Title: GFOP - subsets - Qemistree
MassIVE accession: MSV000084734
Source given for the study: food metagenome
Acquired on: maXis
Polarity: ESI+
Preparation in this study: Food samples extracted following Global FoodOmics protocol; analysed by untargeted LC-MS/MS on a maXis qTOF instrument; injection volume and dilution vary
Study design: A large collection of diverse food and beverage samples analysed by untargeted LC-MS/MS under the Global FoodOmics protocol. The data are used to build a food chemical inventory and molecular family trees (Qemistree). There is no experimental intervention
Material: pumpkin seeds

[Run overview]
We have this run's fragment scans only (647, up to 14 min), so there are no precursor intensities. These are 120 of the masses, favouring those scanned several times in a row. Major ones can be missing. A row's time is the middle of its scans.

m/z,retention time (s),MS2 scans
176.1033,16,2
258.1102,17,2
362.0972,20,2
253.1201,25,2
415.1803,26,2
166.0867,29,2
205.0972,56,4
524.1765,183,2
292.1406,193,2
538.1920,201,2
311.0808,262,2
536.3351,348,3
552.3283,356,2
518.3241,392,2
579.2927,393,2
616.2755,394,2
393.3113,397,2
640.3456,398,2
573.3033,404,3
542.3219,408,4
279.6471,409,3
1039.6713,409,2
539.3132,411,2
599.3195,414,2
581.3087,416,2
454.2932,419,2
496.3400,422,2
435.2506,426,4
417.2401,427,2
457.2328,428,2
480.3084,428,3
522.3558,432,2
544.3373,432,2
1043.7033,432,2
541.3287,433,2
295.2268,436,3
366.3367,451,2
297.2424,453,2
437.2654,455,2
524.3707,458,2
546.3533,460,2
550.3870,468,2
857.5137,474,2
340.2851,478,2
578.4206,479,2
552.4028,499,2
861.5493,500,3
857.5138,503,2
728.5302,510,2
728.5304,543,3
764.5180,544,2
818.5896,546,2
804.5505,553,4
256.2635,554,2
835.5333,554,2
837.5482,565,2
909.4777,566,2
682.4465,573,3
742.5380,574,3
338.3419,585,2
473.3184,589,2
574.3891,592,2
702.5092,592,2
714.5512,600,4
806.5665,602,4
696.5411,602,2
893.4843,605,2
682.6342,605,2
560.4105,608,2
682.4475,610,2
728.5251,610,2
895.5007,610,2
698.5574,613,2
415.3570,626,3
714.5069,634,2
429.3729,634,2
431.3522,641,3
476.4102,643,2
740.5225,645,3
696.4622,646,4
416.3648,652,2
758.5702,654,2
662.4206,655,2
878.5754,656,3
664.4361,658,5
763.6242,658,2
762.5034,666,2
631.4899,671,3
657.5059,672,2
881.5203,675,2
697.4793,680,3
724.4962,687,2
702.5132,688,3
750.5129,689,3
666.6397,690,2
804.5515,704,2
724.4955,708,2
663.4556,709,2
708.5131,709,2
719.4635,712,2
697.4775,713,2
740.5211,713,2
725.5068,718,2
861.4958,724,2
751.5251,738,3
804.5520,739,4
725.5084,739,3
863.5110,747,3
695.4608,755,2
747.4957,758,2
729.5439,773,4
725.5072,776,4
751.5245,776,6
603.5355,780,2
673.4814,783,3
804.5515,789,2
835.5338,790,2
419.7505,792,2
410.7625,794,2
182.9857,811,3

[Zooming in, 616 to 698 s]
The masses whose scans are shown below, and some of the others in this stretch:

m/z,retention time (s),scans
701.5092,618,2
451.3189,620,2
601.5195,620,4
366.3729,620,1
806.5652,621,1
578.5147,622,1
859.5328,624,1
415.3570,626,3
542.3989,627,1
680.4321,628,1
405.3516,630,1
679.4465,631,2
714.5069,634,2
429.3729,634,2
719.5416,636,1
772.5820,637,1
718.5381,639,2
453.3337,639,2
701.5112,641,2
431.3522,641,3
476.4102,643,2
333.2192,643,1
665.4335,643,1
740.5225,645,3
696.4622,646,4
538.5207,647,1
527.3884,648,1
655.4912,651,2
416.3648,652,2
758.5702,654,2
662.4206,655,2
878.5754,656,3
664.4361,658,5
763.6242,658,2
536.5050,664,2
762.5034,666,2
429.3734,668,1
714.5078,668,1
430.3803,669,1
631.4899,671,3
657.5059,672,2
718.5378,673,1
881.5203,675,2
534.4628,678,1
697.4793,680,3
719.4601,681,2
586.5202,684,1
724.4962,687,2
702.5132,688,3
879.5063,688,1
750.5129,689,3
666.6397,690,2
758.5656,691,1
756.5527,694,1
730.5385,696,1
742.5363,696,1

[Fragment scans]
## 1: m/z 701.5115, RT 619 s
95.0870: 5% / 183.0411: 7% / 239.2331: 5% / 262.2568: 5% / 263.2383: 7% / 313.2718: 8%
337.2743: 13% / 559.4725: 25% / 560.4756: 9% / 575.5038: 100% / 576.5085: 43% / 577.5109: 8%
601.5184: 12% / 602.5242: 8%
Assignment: Composition C39H74O8P+; not identified further.

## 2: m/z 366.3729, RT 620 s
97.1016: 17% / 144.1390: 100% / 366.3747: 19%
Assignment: Probably FA 24:1 amide, C24H47NO, as [M+H]+. A better scan would help confirm this. Estimated probability 0.73.
Peaks: m/z 366.3747 precursor; m/z 144.1390 C8H18NO+; m/z 97.1016 C7H13+

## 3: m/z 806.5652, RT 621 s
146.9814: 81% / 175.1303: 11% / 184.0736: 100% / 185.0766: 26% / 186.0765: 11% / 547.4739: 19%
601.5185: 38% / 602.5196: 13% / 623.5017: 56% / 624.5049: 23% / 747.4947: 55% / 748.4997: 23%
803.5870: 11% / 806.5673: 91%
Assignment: Best ion formula, uncertain: C44H82NNaO8P+. Estimated probability 0.74. Likely class: Glycerophospholipids.
Peaks: m/z 806.5673 precursor; m/z 747.4947 C41H73NaO8P+ (C3H9N lost); m/z 601.5185 C37H70NaO4+

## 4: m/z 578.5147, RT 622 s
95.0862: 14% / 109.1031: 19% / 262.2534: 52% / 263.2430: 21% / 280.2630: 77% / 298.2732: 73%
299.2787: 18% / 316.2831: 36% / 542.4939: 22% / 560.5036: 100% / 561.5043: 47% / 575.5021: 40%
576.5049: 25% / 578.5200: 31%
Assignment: Small ions: 95.0862 C7H11+.

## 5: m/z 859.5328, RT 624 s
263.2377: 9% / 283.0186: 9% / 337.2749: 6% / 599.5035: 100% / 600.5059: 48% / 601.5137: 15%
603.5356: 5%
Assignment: Composition C45H80O13P+; not identified further.

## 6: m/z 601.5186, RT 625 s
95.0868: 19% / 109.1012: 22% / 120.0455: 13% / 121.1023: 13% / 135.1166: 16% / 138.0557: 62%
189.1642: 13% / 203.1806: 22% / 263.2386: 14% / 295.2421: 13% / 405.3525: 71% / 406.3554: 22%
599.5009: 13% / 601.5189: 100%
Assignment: Composition C39H69O4+; not identified further. A better scan would help confirm this.

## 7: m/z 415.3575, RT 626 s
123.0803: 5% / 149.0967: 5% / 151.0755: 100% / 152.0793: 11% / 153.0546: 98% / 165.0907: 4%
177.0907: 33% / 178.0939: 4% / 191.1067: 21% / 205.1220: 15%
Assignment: Best ion formula, uncertain: C28H47O2+. A better scan would help confirm this.

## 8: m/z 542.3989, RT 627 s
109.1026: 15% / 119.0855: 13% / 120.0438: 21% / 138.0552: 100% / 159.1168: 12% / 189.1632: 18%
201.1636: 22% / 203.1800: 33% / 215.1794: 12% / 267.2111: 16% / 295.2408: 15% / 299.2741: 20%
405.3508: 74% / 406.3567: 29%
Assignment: Small ions: 138.0552 C7H8NO2+.

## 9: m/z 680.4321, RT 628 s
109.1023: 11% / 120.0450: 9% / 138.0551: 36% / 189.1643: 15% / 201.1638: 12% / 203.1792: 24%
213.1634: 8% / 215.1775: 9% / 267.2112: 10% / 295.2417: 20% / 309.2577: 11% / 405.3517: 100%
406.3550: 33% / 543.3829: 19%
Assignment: Small ions: 138.0551 C7H8NO2+.

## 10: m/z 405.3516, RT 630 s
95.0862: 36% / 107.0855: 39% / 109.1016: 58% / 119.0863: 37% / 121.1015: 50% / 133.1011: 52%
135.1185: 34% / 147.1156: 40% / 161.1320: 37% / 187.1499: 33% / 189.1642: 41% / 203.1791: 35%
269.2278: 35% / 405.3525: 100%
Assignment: Possibly a dimer of the ion at 203.1791. Small ions: 121.1015 C9H13+, 119.0863 C9H11+, 109.1016 C8H13+, 95.0862 C7H11+.

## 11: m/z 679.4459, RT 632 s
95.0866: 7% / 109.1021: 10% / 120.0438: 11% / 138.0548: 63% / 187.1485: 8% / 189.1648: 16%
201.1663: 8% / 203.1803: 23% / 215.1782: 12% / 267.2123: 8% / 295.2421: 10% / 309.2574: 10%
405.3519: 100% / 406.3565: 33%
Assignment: Small ions: 109.1021 C8H13+.

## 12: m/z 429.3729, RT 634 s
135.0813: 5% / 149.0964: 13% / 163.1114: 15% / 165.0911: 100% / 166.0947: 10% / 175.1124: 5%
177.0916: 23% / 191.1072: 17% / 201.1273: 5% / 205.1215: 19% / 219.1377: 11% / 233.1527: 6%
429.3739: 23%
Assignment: Likely formula C29H48O2 ([M+H]+, ion C29H49O2+). Estimated probability 0.72. Likely class: Prenol lipids.
Peaks: m/z 429.3739 precursor; m/z 191.1072 C12H15O2+; m/z 177.0916 C11H13O2+; m/z 175.1124 C12H15O+; m/z 165.0911 C10H13O2+; m/z 149.0964 C10H13O+; m/z 135.0813 C9H11O+

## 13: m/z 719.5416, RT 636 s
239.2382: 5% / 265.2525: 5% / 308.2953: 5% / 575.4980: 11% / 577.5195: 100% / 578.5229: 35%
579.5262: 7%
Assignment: Composition C39H77NO8P+; not identified further. The selected precursor is its M+1 isotope peak.

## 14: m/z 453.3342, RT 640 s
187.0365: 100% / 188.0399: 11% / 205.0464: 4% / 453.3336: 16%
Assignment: Best ion formula, uncertain: C28H46NaO3+. Another ion of the same compound would help confirm this.

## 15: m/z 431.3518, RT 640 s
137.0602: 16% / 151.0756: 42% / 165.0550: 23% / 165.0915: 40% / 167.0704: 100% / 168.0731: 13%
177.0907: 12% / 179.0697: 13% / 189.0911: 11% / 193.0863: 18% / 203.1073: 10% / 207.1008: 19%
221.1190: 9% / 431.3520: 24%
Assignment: Likely formula C28H46O3 ([M+H]+, ion C28H47O3+). Estimated probability 0.72.
Peaks: m/z 431.3520 precursor; m/z 221.1190 C13H17O3+; m/z 203.1073 C13H15O2+; m/z 193.0863 C11H13O3+; m/z 189.0911 C12H13O2+; m/z 167.0704 C9H11O3+; m/z 165.0915 C10H13O2+; m/z 165.0550 C9H9O3+; m/z 151.0756 C9H11O2+; m/z 137.0602 C8H9O2+
Candidates for C28H46O3 [M+H]+, with the chance of each: CC1=C(C)C2=C(CCC(C)(CCCC(C)CCCC(C)CCCC(C)C)O2)C(=O)C1=O 11%; CC(=CCC1=C(O)C(C)=C(C)C(=O)C1=O)CCCC(C)CCCC(C)CCCC(C)C 6%; Cc1c(O)cc2c(c1C)OC(C)(CCCC(C)CCCC(C)CCCC(C)C)CC2=O 5%; Cc1c(O)cc2c(c1C=O)OC(C)(CCCC(C)CCCC(C)CCCC(C)C)CC2 3%; something else 75%

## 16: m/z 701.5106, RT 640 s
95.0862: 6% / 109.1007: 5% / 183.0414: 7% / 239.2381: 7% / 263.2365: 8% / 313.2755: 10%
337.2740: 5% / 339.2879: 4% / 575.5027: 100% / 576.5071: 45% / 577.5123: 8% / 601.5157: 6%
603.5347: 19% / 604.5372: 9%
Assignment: Best ion formula, uncertain: C39H74O8P+. Another ion of the same compound would help confirm this.

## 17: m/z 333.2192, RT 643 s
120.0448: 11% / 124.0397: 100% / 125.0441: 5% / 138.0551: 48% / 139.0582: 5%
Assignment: Small ions: 138.0551 C7H8NO2+, 124.0397 C6H6NO2+.

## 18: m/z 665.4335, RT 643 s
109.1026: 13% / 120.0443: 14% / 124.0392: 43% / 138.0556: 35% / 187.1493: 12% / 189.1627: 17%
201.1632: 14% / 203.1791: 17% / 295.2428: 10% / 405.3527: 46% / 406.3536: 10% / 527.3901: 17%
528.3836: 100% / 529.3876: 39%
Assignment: Small ions: 138.0556 C7H8NO2+.

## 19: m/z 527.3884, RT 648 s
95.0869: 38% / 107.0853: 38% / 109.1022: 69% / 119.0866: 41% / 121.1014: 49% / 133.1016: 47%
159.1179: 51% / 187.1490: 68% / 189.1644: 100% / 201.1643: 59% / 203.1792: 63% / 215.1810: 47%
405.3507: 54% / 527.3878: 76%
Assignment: Small ions: 159.1179 C12H15+, 133.1016 C10H13+, 121.1014 C9H13+.

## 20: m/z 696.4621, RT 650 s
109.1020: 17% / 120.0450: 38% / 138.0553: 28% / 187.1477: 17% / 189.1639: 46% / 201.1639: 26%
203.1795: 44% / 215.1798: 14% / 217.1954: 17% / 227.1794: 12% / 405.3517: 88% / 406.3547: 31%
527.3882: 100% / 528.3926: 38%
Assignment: Likely formula C45H61NO5 ([M+H]+, ion C45H62NO5+). Estimated probability 0.76.
Peaks: m/z 217.1954 C16H25+; m/z 215.1798 C16H23+; m/z 203.1795 C15H23+; m/z 201.1639 C15H21+; m/z 189.1639 C14H21+; m/z 138.0553 C7H8NO2+; m/z 120.0450 C7H6NO+; m/z 109.1020 C8H13+

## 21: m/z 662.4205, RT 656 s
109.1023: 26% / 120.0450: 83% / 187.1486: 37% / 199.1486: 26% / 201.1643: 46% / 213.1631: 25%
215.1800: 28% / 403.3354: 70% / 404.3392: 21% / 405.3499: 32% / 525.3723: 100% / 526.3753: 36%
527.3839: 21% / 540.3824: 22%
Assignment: Likely formula C44H55NO4 ([M+H]+, ion C44H56NO4+).

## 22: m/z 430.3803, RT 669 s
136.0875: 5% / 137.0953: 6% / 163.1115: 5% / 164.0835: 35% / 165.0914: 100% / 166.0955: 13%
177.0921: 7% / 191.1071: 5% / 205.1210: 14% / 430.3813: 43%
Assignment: Small ions: 136.0875 C7H10N3+. Tentative formulas, best first: C25H53NO2P+, score 0.08.

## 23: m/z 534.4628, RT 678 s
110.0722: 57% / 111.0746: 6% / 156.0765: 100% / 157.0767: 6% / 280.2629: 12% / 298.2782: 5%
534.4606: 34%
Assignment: Likely formula C32H59N3O3 ([M+H]+, ion C32H60N3O3+).

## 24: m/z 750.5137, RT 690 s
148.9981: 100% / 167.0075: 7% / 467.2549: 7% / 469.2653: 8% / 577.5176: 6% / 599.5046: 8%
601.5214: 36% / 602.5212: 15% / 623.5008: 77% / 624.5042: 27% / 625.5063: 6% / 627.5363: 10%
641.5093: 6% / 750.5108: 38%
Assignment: Likely formula C41H75O8P ([M+Na]+, ion C41H75NaO8P+). The selected precursor is its M+1 isotope peak. Estimated probability 0.71.

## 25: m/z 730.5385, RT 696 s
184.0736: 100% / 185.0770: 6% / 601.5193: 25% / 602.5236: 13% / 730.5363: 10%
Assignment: [M+H]+ of PC 32:2, C40H76NO8P (rule-based lipid annotation).
Peaks: m/z 730.5363 precursor; m/z 184.0736 C5H15NO4P+

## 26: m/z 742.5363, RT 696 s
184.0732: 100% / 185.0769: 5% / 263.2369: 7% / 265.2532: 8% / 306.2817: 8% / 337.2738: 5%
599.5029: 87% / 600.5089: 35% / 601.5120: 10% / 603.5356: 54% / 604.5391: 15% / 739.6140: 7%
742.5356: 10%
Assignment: Composition C41H77NO8P+; not identified further.

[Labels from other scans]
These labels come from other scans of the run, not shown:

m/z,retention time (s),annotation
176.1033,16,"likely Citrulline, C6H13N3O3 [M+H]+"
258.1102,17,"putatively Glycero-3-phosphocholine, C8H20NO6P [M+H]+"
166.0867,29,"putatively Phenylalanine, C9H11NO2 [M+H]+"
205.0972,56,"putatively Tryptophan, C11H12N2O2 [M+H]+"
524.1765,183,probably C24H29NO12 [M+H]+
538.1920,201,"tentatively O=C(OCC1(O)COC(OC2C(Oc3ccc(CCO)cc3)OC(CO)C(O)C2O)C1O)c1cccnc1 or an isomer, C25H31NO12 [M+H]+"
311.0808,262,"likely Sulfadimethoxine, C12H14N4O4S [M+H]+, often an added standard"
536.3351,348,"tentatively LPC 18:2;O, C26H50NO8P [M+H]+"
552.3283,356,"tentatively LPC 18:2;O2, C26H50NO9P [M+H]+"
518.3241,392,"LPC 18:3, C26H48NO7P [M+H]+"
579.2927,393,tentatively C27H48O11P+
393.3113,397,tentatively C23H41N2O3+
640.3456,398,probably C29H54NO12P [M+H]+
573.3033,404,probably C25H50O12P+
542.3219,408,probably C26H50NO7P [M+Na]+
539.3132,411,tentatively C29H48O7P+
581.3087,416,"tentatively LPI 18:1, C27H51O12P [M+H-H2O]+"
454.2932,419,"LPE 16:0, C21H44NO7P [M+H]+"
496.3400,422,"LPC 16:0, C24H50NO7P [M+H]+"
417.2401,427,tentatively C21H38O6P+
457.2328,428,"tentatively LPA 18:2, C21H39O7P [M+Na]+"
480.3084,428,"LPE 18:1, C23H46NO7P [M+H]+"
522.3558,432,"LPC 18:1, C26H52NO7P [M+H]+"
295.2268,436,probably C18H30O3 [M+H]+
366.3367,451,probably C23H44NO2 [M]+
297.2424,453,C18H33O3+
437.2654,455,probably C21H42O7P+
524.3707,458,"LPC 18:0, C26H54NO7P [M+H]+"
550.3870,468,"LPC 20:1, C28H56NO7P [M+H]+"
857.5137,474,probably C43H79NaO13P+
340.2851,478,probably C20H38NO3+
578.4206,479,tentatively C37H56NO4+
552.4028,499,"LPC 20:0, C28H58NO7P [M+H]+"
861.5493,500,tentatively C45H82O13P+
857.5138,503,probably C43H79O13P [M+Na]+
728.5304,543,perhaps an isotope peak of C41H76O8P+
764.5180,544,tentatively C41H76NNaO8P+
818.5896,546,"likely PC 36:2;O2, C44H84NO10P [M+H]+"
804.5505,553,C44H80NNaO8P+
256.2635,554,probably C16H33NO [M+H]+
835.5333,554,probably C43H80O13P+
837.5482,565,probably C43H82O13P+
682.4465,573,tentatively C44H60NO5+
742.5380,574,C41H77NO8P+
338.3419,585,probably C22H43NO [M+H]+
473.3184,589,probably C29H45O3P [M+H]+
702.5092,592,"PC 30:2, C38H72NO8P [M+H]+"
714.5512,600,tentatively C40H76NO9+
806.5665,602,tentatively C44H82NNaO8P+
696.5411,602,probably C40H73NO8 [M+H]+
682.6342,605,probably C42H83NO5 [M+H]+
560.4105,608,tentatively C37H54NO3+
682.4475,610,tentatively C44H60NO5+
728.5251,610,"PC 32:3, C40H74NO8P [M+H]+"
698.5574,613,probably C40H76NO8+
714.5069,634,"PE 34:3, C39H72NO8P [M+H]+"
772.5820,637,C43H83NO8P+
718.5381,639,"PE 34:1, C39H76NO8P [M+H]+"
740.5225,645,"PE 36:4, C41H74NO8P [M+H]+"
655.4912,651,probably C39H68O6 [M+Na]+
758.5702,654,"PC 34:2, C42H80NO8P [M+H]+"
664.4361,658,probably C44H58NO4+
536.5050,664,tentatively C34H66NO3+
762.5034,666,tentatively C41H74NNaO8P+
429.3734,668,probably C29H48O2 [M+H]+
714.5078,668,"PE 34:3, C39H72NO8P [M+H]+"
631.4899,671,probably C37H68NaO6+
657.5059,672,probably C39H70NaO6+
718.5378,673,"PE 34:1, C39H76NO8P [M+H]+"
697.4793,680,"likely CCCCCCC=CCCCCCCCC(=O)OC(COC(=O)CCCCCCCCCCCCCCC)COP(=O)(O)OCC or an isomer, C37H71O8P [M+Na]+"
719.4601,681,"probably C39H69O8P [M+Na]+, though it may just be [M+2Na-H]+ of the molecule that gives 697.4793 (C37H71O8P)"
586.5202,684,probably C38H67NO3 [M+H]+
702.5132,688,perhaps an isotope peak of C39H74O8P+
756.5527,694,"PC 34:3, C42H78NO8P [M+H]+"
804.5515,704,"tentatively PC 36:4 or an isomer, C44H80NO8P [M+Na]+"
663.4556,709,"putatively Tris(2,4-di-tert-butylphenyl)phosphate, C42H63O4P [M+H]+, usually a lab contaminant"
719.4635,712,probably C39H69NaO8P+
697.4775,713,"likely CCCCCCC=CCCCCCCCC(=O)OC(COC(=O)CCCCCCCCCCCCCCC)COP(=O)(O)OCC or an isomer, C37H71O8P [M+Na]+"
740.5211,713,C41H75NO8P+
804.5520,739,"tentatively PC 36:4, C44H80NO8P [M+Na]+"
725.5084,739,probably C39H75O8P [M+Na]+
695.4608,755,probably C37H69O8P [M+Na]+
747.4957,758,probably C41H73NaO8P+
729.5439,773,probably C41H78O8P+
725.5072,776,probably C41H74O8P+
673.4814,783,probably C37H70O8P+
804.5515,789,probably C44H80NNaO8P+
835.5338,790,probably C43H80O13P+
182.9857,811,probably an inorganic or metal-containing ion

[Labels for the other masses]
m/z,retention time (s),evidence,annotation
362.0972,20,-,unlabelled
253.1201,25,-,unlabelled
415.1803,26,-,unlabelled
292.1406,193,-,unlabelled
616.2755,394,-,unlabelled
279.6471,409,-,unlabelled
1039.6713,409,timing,probably [2M+H]+ of the molecule that gives 542.3219 (C26H50NO7P)
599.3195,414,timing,probably [M+H]+ of the molecule that gives 581.3087 (tentatively LPI 18:1)
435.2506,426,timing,probably [M+H]+ of the molecule that gives 457.2328 (tentatively LPA 18:2)
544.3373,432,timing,probably [M+Na]+ of the molecule that gives 522.3558 (LPC 18:1)
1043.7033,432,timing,probably [2M+H]+ of the molecule that gives 522.3558 (LPC 18:1)
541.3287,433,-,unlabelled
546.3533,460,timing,probably [M+Na]+ of the molecule that gives 524.3707 (LPC 18:0)
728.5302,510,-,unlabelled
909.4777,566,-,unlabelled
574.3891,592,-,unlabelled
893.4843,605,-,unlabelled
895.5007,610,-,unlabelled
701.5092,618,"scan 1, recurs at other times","probably C39H74O8P+ (perhaps background, or a peak's tail)"
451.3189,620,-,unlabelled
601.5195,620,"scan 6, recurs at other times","probably C39H69O4+ (perhaps background, or a peak's tail)"
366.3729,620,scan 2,"likely FA 24:1 amide, C24H47NO [M+H]+, usually a lab contaminant"
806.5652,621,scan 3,tentatively C44H82NNaO8P+
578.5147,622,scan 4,unlabelled
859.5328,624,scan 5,probably C45H80O13P+
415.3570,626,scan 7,tentatively C28H47O2+
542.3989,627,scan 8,unlabelled
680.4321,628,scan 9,unlabelled
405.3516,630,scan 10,unlabelled
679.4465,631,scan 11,unlabelled
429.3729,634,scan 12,probably C29H48O2 [M+H]+
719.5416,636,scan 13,perhaps an isotope peak of C39H77NO8P+
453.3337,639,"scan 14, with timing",probably [M+Na]+ of the molecule that gives 431.3522 (C28H46O3)
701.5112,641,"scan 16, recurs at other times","tentatively C39H74O8P+ (perhaps background, or a peak's tail)"
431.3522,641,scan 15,probably C28H46O3 [M+H]+
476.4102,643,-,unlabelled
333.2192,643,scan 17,unlabelled
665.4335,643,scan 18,unlabelled
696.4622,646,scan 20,probably C45H61NO5 [M+H]+
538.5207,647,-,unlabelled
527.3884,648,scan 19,unlabelled
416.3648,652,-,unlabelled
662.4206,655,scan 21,probably C44H55NO4 [M+H]+
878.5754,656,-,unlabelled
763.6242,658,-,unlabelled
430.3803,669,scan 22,unlabelled
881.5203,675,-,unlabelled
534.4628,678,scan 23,probably C32H59N3O3 [M+H]+
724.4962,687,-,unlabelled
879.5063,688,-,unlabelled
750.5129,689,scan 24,perhaps an isotope peak of C41H75NaO8P+
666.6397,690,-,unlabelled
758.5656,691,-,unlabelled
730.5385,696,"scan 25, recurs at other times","PC 32:2, C40H76NO8P [M+H]+ (perhaps background, or a peak's tail)"
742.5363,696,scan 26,probably C41H77NO8P+
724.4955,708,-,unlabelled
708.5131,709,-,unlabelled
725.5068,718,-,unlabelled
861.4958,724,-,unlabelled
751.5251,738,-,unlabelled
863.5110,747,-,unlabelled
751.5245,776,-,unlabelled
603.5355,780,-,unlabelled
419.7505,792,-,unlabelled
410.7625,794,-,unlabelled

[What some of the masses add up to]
- At 408 s, 2 masses probably come from one molecule, C26H50NO7P: 542.3219 [M+Na]+ and 1039.6713 [2M+H]+.
- At 416 s, 2 masses probably come from one molecule, tentatively LPI 18:1 (C27H51O12P): 581.3087 [M+H-H2O]+ and 599.3195 [M+H]+.
- At 428 s, 2 masses probably come from one molecule, tentatively LPA 18:2 (C21H39O7P): 457.2328 [M+Na]+ and 435.2506 [M+H]+.
- At 432 s, 3 masses probably come from one molecule, LPC 18:1 (C26H52NO7P): 522.3558 [M+H]+, 544.3373 [M+Na]+ and 1043.7033 [2M+H]+.
- At 458 s, 2 masses probably come from one molecule, LPC 18:0 (C26H54NO7P): 524.3707 [M+H]+ and 546.3533 [M+Na]+.
- At 641 s, 2 masses probably come from one molecule, C28H46O3: 431.3522 [M+H]+ and 453.3337 [M+Na]+.